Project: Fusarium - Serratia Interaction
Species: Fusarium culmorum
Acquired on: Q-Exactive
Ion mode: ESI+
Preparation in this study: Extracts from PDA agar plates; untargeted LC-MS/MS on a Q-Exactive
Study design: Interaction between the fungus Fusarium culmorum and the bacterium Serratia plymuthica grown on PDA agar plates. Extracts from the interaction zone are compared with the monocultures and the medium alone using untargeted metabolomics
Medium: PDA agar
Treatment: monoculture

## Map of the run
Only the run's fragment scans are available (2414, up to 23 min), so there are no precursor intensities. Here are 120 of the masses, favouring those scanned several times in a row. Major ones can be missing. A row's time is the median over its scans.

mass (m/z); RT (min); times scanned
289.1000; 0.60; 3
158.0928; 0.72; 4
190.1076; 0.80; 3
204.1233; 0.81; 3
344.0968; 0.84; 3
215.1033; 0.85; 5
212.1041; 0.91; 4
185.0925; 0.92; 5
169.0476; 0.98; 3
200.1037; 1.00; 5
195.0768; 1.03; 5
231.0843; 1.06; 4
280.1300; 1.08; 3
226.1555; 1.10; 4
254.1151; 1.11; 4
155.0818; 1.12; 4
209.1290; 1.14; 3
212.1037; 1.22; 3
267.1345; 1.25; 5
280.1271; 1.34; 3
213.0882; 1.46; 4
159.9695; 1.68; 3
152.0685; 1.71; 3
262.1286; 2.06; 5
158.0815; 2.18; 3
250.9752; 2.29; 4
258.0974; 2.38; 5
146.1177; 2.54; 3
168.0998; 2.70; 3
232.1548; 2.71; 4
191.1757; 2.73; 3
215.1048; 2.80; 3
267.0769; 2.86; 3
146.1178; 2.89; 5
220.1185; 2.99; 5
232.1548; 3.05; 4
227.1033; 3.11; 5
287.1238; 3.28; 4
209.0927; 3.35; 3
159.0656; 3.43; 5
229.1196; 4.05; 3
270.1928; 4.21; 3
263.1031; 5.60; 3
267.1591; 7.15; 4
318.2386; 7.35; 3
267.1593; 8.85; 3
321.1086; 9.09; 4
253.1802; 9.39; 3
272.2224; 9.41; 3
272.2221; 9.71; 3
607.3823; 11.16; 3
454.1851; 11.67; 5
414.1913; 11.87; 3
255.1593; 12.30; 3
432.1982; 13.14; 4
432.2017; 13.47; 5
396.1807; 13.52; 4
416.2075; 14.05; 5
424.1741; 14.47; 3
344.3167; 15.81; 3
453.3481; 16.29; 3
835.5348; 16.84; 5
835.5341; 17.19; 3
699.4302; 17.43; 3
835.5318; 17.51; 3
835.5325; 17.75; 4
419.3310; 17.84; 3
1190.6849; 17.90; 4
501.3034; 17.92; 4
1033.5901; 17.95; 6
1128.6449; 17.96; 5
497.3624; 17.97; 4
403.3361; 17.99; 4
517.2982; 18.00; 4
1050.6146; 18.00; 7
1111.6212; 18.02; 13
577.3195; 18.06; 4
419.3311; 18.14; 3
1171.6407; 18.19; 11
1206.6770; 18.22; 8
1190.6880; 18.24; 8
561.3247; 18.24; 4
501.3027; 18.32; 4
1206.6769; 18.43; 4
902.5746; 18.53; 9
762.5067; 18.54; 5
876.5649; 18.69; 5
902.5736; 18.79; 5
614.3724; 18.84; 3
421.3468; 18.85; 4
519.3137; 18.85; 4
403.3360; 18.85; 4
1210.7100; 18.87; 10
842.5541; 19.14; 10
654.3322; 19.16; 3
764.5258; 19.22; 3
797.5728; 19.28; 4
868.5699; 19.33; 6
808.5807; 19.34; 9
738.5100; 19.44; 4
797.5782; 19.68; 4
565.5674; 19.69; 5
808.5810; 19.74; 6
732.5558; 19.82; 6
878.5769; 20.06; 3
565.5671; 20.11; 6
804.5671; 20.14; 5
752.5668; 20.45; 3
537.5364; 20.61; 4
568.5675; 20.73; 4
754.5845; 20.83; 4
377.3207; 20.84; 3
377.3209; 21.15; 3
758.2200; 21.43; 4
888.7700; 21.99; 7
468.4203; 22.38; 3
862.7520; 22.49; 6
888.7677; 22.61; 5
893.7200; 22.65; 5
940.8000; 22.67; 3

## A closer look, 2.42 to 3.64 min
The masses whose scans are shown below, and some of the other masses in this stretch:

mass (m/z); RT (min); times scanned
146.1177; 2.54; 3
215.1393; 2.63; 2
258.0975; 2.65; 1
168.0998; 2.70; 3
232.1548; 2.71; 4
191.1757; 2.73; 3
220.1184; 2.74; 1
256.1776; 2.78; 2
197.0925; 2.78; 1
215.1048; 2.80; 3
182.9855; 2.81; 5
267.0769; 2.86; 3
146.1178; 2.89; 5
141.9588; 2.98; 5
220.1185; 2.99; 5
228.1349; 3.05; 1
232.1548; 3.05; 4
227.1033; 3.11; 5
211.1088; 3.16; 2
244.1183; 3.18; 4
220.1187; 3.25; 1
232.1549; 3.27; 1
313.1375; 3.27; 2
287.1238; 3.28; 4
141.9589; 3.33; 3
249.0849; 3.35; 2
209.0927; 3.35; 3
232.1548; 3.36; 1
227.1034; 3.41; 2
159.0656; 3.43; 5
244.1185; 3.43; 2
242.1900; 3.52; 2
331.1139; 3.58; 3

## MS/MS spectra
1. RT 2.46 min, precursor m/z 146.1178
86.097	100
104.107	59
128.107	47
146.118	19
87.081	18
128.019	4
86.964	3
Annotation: The ion is C7H16NO2+. Estimated probability 1.00.
Peak formulas, by exact mass:
  86.097: C5H12N+ (C2H4O2 lost)
  87.081: C5H11O+ (C2H5NO lost)
  104.107: C5H14NO+ (C2H2O lost)
  128.107: C7H14NO+ (H2O lost)
  146.118: precursor

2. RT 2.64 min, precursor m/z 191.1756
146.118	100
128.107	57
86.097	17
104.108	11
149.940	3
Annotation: C9H23N2O2+; most likely C9H19NO2 as [M+NH4]+. No structure assigned. Estimated probability 0.84.
Structure candidates for C9H19NO2 [M+NH4]+, most likely first:
  N-(5-hydroxypentyl)butanamide, CCCC(=O)NCCCCCO (0.43)
  not listed (0.57)
Peak formulas, by exact mass:
  86.097: C5H12N+
  104.108: C5H14NO+ (C4H9NO lost)
  128.107: C7H14NO+
  146.118: C7H16NO2+ (C2H7N lost)

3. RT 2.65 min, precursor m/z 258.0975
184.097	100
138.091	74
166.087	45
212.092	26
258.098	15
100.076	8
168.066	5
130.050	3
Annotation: C11H16NO6+; most likely C11H15NO6 as [M+H]+. No structure assigned. Estimated probability 0.89. Class: Carboxylic acids and derivatives.
Structure candidates for C11H15NO6 [M+H]+, most likely first:
  2-(3,4-dimethyl-2,5-dioxopyrrolidin-1-yl)pentanedioic acid, CC1C(=O)N(C(CCC(=O)O)C(=O)O)C(=O)C1C (0.12)
  2-(4-methyl-2,6-dioxopiperidin-1-yl)pentanedioic acid, CC1CC(=O)N(C(CCC(=O)O)C(=O)O)C(=O)C1 (0.10)
  O=C(O)C(=O)CCCCN1C(=O)CCC1C(=O)O (in silico) (0.06)
  not listed (0.72)
Peak formulas, by exact mass:
  100.076: C5H10NO+
  138.091: C8H12NO+
  166.087: C9H12NO2+ (C2H4O4 lost)
  168.066: C8H10NO3+ (C3H6O3 lost)
  184.097: C9H14NO3+ (C2H2O3 lost)
  212.092: C10H14NO4+ (CH2O2 lost)
  258.098: precursor

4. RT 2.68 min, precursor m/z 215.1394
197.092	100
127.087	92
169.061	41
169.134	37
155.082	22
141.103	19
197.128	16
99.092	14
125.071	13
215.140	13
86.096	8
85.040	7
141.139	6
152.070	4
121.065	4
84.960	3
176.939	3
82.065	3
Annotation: C10H19N2O3+; most likely C10H18N2O3 as [M+H]+. No structure assigned. Estimated probability 0.97.
Peak formulas, by exact mass:
  85.040: C3H5N2O+
  86.096: C5H12N+
  99.092: C5H11N2+
  125.071: C6H9N2O+ (C4H10O2 lost)
  127.087: C6H11N2O+ (C4H8O2 lost)
  141.103: C7H13N2O+ (C3H6O2 lost)
  141.139: C8H17N2+ (C2H2O3 lost)
  152.070: C8H10NO2+
  155.082: C7H11N2O2+ (C3H8O lost)
  169.134: C9H17N2O+ (CH2O2 lost)
  197.128: C10H17N2O2+ (H2O lost)
  215.140: precursor

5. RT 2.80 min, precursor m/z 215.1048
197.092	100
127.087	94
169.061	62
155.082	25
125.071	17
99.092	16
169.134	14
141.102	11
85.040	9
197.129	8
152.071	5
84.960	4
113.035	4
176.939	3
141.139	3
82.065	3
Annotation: Small ions: 169.061 C7H9N2O3+, 155.082 C7H11N2O2+, 152.071 C8H10NO2+, 141.102 C7H13N2O+, 99.092 C5H11N2+, 85.040 C3H5N2O+. Formula: undetermined. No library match.

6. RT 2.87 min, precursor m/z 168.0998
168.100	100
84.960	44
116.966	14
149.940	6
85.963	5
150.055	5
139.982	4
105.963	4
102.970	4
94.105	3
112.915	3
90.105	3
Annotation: The ion is C7H15NNaO2+. Another ion of the same compound would help confirm this.

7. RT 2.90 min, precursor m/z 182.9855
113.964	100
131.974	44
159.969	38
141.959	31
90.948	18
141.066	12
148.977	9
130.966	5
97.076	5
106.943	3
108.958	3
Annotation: Reads as inorganic or metal-containing ion. Estimated probability 0.80.

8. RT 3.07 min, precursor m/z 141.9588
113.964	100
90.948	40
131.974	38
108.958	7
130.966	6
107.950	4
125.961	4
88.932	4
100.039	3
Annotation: Reads as inorganic or metal-containing ion. Estimated probability 0.80.

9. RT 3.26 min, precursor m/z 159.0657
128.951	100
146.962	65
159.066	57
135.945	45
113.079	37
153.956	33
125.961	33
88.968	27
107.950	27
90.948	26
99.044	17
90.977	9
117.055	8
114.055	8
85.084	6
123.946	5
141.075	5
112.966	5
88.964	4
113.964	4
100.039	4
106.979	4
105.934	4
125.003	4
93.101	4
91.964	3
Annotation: Reads as inorganic or metal-containing ion. Estimated probability 0.80.

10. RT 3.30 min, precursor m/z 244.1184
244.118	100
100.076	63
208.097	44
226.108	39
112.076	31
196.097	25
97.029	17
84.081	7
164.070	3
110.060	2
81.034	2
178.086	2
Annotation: The ion is C11H18NO5+. Estimated probability 0.99.
Structure candidates for C11H19NO6 [M+H-H2O]+, most likely first:
  O=C1CCCCN1CC1(O)OC(CO)C(O)C1O (in silico) (0.09)
  O=C1CCCCN1CC1(O)OCC(O)C(O)C1O (in silico) (0.04)
  not listed (0.87)
Peak formulas, by exact mass:
  84.081: C5H10N+
  97.029: C5H5O2+
  100.076: C5H10NO+
  112.076: C6H10NO+
  164.070: C9H10NO2+
  196.097: C10H14NO3+ (CH4O2 lost)
  208.097: C11H14NO3+ (2 H2O lost)
  226.108: C11H16NO4+ (H2O lost)
  244.118: precursor

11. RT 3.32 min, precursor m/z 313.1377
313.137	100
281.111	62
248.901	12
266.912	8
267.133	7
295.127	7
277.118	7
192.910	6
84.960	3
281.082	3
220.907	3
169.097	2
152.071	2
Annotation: C12H22N2NaO6+; most likely C12H22N2O6 as [M+Na]+. No structure assigned. Another ion of the same compound would help confirm this. Estimated probability 0.88.
Peak formulas, by exact mass:
  281.111: C11H18N2NaO5+ (CH4O lost)
  295.127: C12H20N2NaO5+ (H2O lost)
  313.137: precursor

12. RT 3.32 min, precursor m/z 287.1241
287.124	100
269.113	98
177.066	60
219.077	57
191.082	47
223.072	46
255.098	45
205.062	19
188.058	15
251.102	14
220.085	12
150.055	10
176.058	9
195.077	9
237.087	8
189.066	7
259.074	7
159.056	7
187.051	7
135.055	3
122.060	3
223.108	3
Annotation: C12H19N2O6+; most likely C12H18N2O6 as [M+H]+. No structure assigned. Estimated probability 0.98.
Peak formulas, by exact mass:
  150.055: C8H8NO2+
  159.056: C9H7N2O+
  177.066: C9H9N2O2+
  187.051: C10H7N2O2+
  188.058: C10H8N2O2+•
  189.066: C10H9N2O2+
  191.082: C10H11N2O2+
  195.077: C9H11N2O3+ (C3H8O3 lost)
  205.062: C10H9N2O3+
  219.077: C11H11N2O3+
  220.085: C11H12N2O3+•
  223.072: C10H11N2O4+
  237.087: C11H13N2O4+
  251.102: C12H15N2O4+ (2 H2O lost)
  255.098: C11H15N2O5+ (CH4O lost)
  269.113: C12H17N2O5+ (H2O lost)
  287.124: precursor

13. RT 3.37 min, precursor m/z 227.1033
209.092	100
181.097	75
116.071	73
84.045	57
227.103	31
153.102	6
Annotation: C10H15N2O4+; most likely C10H14N2O4 as [M+H]+. No structure assigned. Estimated probability 0.88. Class: Carboxylic acids and derivatives.
Structure candidates for C10H14N2O4 [M+H]+, most likely first:
  PyroGlu-Pro, O=C1CCC(C(=O)N2CCCC2C(=O)O)N1 (0.45)
  CC1=NC(C(=O)N2CCCC2C(=O)O)CO1 (0.05)
  Cyclo(Pro-Glu), O=C(O)CCC1NC(=O)C2CCCN2C1=O (0.03)
  not listed (0.47)
Peak formulas, by exact mass:
  84.045: C4H6NO+
  116.071: C5H10NO2+
  153.102: C8H13N2O+ (C2H2O3 lost)
  181.097: C9H13N2O2+ (CH2O2 lost)
  209.092: C10H13N2O3+ (H2O lost)
  227.103: precursor

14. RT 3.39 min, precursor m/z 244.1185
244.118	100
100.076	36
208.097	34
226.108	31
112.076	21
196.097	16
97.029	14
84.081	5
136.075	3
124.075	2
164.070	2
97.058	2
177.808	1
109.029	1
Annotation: The ion is C11H18NO5+. Estimated probability 0.99. Class: Organooxygen compounds.
Structure candidates for C11H19NO6 [M+H-H2O]+, most likely first:
  O=C1CCCCN1CC1(O)OC(CO)C(O)C1O (in silico) (0.09)
  O=C1CCCCN1CC1(O)OCC(O)C(O)C1O (in silico) (0.04)
  not listed (0.87)
Peak formulas, by exact mass:
  84.081: C5H10N+
  97.029: C5H5O2+
  100.076: C5H10NO+
  109.029: C6H5O2+
  112.076: C6H10NO+
  124.075: C7H10NO+
  136.075: C8H10NO+
  164.070: C9H10NO2+
  196.097: C10H14NO3+ (CH4O2 lost)
  208.097: C11H14NO3+ (2 H2O lost)
  226.108: C11H16NO4+ (H2O lost)
  244.118: precursor

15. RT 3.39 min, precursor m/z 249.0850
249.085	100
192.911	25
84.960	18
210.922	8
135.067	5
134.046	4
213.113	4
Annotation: Appears at about the same time as scan 13, and the two masses fit one molecule, C10H14N2O4, as [M+H]+ there and [M+Na]+ here. The ion is then C10H14N2NaO4+.

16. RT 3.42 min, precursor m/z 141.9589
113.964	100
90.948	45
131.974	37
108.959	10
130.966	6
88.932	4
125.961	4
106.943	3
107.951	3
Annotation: Reads as inorganic or metal-containing ion. Estimated probability 0.80.

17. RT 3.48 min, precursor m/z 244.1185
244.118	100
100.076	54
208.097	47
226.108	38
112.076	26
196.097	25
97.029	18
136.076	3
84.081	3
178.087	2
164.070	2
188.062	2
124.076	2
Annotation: The ion is C11H18NO5+. Estimated probability 0.99. Class: Organooxygen compounds.
Structure candidates for C11H19NO6 [M+H-H2O]+, most likely first:
  O=C1CCCCN1CC1(O)OC(CO)C(O)C1O (in silico) (0.09)
  O=C1CCCCN1CC1(O)OCC(O)C(O)C1O (in silico) (0.04)
  not listed (0.87)
Peak formulas, by exact mass:
  84.081: C5H10N+
  97.029: C5H5O2+
  100.076: C5H10NO+
  112.076: C6H10NO+
  136.076: C8H10NO+
  196.097: C10H14NO3+ (CH4O2 lost)
  208.097: C11H14NO3+ (2 H2O lost)
  226.108: C11H16NO4+ (H2O lost)
  244.118: precursor

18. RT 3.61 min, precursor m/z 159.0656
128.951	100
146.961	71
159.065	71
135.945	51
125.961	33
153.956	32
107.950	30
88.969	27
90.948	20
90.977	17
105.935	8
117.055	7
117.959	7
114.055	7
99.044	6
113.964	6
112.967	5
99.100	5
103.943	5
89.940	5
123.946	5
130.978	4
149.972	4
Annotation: Reads as inorganic or metal-containing ion. Estimated probability 0.80.

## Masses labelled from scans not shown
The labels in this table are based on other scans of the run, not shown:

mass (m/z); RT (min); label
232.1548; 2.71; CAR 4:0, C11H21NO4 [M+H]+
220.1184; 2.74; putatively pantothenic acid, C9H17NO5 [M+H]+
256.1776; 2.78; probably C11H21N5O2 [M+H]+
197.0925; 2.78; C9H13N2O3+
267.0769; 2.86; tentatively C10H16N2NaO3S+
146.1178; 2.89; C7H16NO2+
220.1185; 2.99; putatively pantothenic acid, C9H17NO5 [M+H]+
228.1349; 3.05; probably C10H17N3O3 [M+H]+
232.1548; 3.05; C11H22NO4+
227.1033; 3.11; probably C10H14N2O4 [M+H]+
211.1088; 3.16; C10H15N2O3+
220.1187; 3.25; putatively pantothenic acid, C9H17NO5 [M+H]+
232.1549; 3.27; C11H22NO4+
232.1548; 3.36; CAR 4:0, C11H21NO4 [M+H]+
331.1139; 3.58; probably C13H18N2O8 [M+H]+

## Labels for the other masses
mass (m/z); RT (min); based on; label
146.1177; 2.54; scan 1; C7H16NO2+
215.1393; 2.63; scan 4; probably C10H18N2O3 [M+H]+
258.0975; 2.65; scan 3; probably C11H15NO6 [M+H]+
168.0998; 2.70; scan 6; probably C7H15NNaO2+
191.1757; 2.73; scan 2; probably C9H19NO2 [M+NH4]+
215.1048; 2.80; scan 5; unknown
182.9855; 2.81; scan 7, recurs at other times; probably an inorganic or metal-containing ion (perhaps background, or a peak's tail)
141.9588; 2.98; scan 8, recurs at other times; probably an inorganic or metal-containing ion (perhaps background, or a peak's tail)
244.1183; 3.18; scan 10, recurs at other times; C11H18NO5+ (perhaps background, or a peak's tail)
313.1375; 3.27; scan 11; probably C12H22N2O6 [M+Na]+
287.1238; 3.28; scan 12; probably C12H18N2O6 [M+H]+
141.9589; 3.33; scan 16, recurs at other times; probably an inorganic or metal-containing ion (perhaps background, or a peak's tail)
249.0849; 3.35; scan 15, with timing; probably [M+Na]+ of the molecule that gives 227.1034 (C10H14N2O4)
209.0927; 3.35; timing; probably [M+H-H2O]+ of the molecule that gives 227.1034 (C10H14N2O4)
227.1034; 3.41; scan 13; probably C10H14N2O4 [M+H]+
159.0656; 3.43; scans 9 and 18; probably an inorganic or metal-containing ion
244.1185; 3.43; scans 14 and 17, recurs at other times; C11H18NO5+ (perhaps background, or a peak's tail)
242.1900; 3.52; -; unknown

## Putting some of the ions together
- At 3.41 min, 3 masses probably come from one molecule, C10H14N2O4: 227.1034 [M+H]+, 249.0849 [M+Na]+ and 209.0927 [M+H-H2O]+.